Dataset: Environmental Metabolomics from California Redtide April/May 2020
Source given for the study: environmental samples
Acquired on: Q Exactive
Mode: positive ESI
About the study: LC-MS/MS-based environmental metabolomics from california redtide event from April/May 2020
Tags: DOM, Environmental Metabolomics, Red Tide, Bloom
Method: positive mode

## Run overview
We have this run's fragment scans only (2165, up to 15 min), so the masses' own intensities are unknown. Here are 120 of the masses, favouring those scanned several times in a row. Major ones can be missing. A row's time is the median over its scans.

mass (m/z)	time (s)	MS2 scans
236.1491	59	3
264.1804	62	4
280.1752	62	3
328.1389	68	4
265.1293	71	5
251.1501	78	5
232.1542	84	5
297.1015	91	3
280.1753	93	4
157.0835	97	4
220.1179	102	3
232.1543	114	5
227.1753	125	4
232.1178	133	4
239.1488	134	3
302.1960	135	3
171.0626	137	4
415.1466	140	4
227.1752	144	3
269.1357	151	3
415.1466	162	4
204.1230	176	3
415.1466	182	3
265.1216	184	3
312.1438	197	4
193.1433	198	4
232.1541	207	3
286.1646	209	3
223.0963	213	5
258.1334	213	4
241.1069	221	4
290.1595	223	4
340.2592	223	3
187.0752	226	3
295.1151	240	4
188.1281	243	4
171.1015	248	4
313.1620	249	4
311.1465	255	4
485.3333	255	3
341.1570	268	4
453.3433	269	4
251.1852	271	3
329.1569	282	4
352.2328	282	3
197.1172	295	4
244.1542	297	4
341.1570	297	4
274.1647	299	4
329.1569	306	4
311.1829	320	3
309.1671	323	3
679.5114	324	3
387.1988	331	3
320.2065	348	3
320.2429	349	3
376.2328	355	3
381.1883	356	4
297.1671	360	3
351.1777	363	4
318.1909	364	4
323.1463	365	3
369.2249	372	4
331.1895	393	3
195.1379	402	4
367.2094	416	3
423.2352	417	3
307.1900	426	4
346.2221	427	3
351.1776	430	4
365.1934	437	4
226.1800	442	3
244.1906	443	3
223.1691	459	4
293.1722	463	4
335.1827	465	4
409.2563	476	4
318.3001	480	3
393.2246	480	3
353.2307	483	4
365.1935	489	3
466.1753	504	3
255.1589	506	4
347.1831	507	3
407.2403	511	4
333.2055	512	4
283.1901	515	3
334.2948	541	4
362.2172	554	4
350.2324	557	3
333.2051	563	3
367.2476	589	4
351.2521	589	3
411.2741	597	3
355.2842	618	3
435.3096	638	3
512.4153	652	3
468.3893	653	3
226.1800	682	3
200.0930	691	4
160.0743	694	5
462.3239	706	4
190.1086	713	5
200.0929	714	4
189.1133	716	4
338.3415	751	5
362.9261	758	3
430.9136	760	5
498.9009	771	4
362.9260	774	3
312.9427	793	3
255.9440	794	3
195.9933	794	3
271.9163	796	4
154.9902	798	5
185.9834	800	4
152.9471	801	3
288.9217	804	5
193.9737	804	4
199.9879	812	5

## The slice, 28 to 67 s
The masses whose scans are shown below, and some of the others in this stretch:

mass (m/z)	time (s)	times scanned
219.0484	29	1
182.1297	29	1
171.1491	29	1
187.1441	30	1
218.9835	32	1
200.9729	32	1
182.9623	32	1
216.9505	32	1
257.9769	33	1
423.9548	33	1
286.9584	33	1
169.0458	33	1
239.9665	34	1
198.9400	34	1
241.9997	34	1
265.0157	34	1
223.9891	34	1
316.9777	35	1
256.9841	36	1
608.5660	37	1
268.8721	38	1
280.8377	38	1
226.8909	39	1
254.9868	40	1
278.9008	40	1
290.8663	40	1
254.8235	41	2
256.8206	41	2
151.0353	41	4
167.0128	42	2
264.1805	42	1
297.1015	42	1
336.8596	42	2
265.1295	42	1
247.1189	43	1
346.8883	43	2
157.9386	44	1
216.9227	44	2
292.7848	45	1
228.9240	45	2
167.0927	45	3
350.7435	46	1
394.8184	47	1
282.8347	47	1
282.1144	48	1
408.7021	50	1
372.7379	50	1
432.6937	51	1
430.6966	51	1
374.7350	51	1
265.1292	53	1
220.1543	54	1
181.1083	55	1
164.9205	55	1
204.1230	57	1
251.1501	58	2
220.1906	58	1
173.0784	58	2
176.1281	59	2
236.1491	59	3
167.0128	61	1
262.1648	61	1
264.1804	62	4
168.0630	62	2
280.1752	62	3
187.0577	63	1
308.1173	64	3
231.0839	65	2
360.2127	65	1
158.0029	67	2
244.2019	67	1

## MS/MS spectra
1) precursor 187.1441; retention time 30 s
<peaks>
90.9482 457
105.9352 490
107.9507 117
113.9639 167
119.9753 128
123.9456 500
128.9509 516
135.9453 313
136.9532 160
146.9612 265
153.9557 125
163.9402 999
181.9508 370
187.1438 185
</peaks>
Reads as inorganic or metal-containing ion.

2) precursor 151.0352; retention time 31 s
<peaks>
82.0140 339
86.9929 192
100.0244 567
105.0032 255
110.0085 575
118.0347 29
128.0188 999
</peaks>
Likely magnesium adduct ion: MgC5H7N2O2+.

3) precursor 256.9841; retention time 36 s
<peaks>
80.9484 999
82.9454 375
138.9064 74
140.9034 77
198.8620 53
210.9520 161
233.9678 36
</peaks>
Reads as inorganic or metal-containing ion.

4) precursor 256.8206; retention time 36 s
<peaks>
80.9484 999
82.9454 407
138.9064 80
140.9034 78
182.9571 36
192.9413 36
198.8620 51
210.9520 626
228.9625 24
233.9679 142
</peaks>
Reads as inorganic or metal-containing ion.

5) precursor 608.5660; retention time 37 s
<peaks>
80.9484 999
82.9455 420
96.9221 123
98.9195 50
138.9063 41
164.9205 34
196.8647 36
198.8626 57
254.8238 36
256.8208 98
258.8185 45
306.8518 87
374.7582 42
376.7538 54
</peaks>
Reads as inorganic or metal-containing ion.

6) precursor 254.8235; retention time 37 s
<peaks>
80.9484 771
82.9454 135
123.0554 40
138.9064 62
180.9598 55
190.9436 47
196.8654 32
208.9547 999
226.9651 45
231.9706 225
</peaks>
Reads as inorganic or metal-containing ion.

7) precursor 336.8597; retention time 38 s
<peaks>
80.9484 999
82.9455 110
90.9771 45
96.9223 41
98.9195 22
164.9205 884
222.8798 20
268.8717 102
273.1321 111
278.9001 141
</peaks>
Reads as inorganic or metal-containing ion.

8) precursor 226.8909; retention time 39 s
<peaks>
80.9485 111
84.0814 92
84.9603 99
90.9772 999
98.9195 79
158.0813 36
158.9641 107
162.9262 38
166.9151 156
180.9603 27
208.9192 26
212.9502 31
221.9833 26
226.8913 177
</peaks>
Reads as inorganic or metal-containing ion.

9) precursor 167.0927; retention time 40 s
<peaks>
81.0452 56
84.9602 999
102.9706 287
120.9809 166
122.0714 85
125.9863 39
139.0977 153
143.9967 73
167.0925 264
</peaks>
Best ion formula, uncertain: C7H11N4O+. Much of the strong signal is not assigned to this ion.

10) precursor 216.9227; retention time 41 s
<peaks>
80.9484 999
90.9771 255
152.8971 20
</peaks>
Likely salt cluster ion: C2O2ClF3Na3+.

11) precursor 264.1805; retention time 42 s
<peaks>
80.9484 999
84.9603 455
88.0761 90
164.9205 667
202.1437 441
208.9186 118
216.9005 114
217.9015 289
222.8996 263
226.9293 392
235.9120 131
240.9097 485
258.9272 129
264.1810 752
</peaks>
Ion formula C12H26NO5+; adduct and structure open. A better scan would help confirm this. Much of the strong signal is not assigned to this ion.

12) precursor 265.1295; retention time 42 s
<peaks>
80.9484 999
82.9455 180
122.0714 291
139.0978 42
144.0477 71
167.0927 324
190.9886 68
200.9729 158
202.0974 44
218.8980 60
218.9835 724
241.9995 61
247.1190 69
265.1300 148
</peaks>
Ion formula C12H17N4O3+; adduct and structure open. A better scan would help confirm this. Much of the strong signal is not assigned to this ion.

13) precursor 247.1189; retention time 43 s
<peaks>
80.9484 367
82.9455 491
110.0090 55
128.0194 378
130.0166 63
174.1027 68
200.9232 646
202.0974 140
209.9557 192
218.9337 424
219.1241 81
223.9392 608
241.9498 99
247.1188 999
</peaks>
Neutral losses: CO to 219.1241, CH3NO to 202.0974. Low-mass fragments fit 174.1027 C10H12N3+.

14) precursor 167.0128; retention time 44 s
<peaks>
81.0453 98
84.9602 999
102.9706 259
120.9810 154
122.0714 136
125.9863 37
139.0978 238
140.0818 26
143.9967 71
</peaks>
Likely calcium adduct ion: CaC5H7N2O2+.

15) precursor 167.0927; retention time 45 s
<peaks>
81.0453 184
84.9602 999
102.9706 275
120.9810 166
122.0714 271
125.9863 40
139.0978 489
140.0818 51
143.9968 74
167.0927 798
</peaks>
Best ion formula, uncertain: C7H11N4O+.

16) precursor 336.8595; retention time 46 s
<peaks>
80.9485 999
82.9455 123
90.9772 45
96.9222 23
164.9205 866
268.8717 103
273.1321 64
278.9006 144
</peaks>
Reads as inorganic or metal-containing ion.

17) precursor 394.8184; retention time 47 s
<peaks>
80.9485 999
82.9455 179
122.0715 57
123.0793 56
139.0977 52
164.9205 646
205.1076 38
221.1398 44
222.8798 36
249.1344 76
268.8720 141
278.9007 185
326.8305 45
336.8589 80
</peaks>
Reads as inorganic or metal-containing ion.

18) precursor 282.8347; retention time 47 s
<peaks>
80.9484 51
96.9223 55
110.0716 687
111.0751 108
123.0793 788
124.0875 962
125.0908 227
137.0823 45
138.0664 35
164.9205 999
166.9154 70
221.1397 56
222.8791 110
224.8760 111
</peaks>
Reads as inorganic or metal-containing ion. A better scan would help confirm this.

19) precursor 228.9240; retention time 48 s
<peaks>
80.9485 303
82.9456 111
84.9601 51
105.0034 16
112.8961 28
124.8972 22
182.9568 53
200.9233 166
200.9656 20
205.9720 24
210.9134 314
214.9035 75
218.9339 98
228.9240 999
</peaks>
Reads as inorganic or metal-containing ion.

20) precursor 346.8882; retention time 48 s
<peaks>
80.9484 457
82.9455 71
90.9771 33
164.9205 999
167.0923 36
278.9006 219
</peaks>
Reads as inorganic or metal-containing ion.

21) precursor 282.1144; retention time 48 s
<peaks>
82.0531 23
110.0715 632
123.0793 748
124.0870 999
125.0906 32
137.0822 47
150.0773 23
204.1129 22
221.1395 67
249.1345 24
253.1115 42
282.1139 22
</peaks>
Unassigned.

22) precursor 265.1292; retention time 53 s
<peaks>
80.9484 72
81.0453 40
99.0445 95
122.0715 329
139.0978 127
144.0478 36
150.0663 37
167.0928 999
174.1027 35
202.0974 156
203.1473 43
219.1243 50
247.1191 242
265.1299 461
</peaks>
Ion C12H17N4O3+, likely [M+H]+ of C12H16N4O3; structure open.
Peak formulas, by exact mass: m/z 265.1299 precursor; m/z 247.1191 C12H15N4O2+ (H2O lost); m/z 219.1243 C11H15N4O+ (CH2O2 lost); m/z 202.0974 C11H12N3O+ (CH5NO2 lost); m/z 167.0928 C7H11N4O+ (C5H6O2 lost); m/z 139.0978 C6H11N4+; m/z 122.0715 C6H8N3+; m/z 99.0445 C5H7O2+

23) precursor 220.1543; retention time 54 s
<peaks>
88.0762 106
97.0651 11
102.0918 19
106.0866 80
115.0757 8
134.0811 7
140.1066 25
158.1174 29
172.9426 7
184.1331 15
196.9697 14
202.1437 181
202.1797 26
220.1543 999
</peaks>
Ion C10H22NO4+, likely [M+H]+ of C10H21NO4; structure open.
Structure candidates for C10H21NO4 [M+H]+, most likely first: 6-[bis(2-hydroxyethyl)amino]hexanoic acid, O=C(O)CCCCCN(CCO)CCO, p=50%; none of these, p=50%
Peak formulas, by exact mass: m/z 220.1543 precursor; m/z 202.1437 C10H20NO3+ (H2O lost); m/z 184.1331 C10H18NO2+ (2 H2O lost); m/z 158.1174 C8H16NO2+ (C2H6O2 lost); m/z 140.1066 C8H14NO+; m/z 115.0757 C6H11O2+; m/z 106.0866 C4H12NO2+; m/z 102.0918 C5H12NO+; m/z 97.0651 C6H9O+; m/z 88.0762 C4H10NO+

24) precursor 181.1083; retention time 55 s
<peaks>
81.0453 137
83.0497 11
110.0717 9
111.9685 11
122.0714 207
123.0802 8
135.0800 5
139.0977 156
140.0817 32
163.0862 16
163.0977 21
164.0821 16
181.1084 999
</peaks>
Ion formula C8H13N4O+; adduct and structure open.
Peak formulas, by exact mass: m/z 181.1084 precursor; m/z 164.0821 C8H10N3O+ (NH3 lost); m/z 163.0977 C8H11N4+ (H2O lost); m/z 140.0817 C6H10N3O+ (C2H3N lost); m/z 139.0977 C6H11N4+ (C2H2O lost); m/z 122.0714 C6H8N3+ (C2H5NO lost); m/z 110.0717 C5H8N3+ (C3H5NO lost); m/z 81.0453 C4H5N2+

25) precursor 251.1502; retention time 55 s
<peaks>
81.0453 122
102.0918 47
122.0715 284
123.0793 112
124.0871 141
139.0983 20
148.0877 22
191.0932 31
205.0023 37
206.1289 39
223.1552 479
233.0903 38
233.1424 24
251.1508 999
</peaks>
[M+H]+ of C12H18N4O2; a weak lead is CC(=CCCO)N(C=O)Cc1cnc(C)nc1N or something close to it.
Peak formulas, by exact mass: m/z 251.1508 precursor; m/z 223.1552 C11H19N4O+ (CO lost); m/z 206.1289 C11H16N3O+ (CH3NO lost); m/z 191.0932 C9H11N4O+ (C3H8O lost); m/z 148.0877 C8H10N3+; m/z 139.0983 C6H11N4+; m/z 124.0871 C6H10N3+; m/z 122.0715 C6H8N3+; m/z 102.0918 C5H12NO+; m/z 81.0453 C4H5N2+

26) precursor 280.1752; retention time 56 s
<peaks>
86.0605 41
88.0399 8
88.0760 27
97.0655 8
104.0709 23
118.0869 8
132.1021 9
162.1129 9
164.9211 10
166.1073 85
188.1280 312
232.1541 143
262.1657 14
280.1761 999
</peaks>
Ion C12H26NO6+, likely [M+H]+ of C12H25NO6; structure open.
Peak formulas, by exact mass: m/z 280.1761 precursor; m/z 262.1657 C12H24NO5+ (H2O lost); m/z 232.1541 C11H22NO4+ (CH4O2 lost); m/z 188.1280 C9H18NO3+ (C3H8O3 lost); m/z 166.1073 C6H16NO4+; m/z 104.0709 C4H10NO2+; m/z 88.0760 C4H10NO+; m/z 86.0605 C4H8NO+

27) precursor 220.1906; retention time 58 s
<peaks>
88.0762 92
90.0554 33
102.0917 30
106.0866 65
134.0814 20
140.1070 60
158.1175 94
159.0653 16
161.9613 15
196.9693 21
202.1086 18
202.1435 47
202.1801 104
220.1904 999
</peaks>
Ion C11H26NO3+, likely [M+H]+ of C11H25NO3; structure open.
Peak formulas, by exact mass: m/z 220.1904 precursor; m/z 202.1801 C11H24NO2+ (H2O lost); m/z 158.1175 C8H16NO2+; m/z 140.1070 C8H14NO+; m/z 134.0814 C5H12NO3+ (C6H14 lost); m/z 106.0866 C4H12NO2+; m/z 102.0917 C5H12NO+; m/z 90.0554 C3H8NO2+; m/z 88.0762 C4H10NO+

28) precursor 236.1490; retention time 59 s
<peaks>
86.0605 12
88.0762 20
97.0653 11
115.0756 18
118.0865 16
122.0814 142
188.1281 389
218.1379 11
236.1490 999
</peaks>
Ion formula C10H22NO5+; adduct and structure open.
Peak formulas, by exact mass: m/z 236.1490 precursor; m/z 188.1281 C9H18NO3+ (CH4O2 lost); m/z 122.0814 C4H12NO3+; m/z 118.0865 C5H12NO2+; m/z 115.0756 C6H11O2+; m/z 88.0762 C4H10NO+

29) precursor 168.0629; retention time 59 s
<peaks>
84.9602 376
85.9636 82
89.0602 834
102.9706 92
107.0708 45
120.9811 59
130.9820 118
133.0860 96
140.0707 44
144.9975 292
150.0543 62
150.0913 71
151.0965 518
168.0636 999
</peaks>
Low-mass fragments fit 107.0708 C4H11O3+, 89.0602 C4H9O2+. Commonly read as 89.0602 (polyethylene glycol unit), though other structures fit.

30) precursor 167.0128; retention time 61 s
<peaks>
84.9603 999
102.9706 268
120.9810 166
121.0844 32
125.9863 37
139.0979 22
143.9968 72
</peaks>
Reads as inorganic or metal-containing ion.

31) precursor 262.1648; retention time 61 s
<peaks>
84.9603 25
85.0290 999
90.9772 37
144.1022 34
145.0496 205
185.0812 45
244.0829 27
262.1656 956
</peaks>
Level 3: CAR 5:0;O | C12H23NO5 | [M+H]+.
Peak formulas, by exact mass: m/z 262.1656 precursor; m/z 185.0812 C9H13O4+; m/z 145.0496 C6H9O4+; m/z 85.0290 C4H5O2+

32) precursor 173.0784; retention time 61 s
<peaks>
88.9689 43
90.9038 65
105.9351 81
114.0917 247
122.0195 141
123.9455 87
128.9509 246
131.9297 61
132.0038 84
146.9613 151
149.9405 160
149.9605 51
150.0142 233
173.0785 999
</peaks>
Best ion formula, uncertain: C6H14NaO4+. A better scan would help confirm this. Much of the strong signal is not assigned to this ion.

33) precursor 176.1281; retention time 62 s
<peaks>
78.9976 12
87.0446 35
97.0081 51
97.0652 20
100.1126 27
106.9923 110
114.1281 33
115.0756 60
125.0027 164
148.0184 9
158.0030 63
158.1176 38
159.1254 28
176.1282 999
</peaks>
Ion formula C8H18NO3+; adduct and structure open. A better scan would help confirm this.

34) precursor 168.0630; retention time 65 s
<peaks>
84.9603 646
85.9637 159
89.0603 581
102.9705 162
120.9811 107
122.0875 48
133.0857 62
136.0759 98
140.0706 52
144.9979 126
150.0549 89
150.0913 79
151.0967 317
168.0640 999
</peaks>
Low-mass fragments fit 89.0603 C4H9O2+. Commonly read as 89.0603 (polyethylene glycol unit), though other structures fit.

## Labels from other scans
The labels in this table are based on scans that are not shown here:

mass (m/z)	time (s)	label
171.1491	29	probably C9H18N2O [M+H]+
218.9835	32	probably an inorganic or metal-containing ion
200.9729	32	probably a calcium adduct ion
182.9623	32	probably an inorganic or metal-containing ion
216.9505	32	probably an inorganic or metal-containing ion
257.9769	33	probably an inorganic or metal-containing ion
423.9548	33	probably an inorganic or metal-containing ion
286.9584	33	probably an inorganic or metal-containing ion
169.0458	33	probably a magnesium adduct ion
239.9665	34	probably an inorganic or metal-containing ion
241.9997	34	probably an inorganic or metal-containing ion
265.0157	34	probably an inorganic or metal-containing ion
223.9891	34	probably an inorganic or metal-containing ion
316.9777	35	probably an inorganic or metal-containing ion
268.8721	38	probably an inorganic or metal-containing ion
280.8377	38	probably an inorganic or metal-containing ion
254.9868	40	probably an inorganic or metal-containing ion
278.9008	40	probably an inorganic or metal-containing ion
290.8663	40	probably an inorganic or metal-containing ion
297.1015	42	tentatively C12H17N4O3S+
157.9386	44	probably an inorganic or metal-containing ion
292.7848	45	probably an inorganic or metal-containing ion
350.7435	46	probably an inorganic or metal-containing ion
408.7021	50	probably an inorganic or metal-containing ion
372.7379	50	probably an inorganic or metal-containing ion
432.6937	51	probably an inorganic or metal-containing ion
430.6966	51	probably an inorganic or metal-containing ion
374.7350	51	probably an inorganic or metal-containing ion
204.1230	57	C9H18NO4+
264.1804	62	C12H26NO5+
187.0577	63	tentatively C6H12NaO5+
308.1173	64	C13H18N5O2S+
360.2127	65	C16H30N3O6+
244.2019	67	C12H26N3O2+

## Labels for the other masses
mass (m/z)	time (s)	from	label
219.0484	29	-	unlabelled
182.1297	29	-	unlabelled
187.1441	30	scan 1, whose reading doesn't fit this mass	unlabelled
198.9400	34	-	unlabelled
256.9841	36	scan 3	probably an inorganic or metal-containing ion
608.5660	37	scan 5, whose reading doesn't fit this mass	unlabelled
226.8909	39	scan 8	probably an inorganic or metal-containing ion
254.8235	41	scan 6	probably an inorganic or metal-containing ion
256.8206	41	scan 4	probably an inorganic or metal-containing ion
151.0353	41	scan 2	probably a magnesium adduct ion
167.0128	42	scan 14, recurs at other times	probably a calcium adduct ion (perhaps background, or a peak's tail)
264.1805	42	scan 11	probably C12H26NO5+ (the spectrum may be mixed)
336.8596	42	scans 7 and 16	probably an inorganic or metal-containing ion
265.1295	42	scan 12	probably C12H17N4O3+ (the spectrum may be mixed)
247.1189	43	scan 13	unlabelled
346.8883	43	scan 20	probably an inorganic or metal-containing ion
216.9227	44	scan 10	probably a salt cluster ion
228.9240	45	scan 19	probably an inorganic or metal-containing ion
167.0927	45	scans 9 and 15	tentatively C7H11N4O+ (the spectrum may be mixed)
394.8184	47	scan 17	probably an inorganic or metal-containing ion
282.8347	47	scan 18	probably an inorganic or metal-containing ion
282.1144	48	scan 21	unlabelled
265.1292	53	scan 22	probably C12H16N4O3 [M+H]+
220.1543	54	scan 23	probably C10H21NO4 [M+H]+
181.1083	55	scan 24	C8H13N4O+
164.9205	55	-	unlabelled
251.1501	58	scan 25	tentatively CC(=CCCO)N(C=O)Cc1cnc(C)nc1N or an isomer, C12H18N4O2 [M+H]+
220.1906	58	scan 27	probably C11H25NO3 [M+H]+
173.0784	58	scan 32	tentatively C6H14NaO4+ (the spectrum may be mixed)
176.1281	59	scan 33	probably C8H18NO3+
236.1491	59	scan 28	C10H22NO5+
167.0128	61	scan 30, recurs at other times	probably an inorganic or metal-containing ion (perhaps background, or a peak's tail)
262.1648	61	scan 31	CAR 5:0;O, C12H23NO5 [M+H]+
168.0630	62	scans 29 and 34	unlabelled
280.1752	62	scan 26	probably C12H25NO6 [M+H]+
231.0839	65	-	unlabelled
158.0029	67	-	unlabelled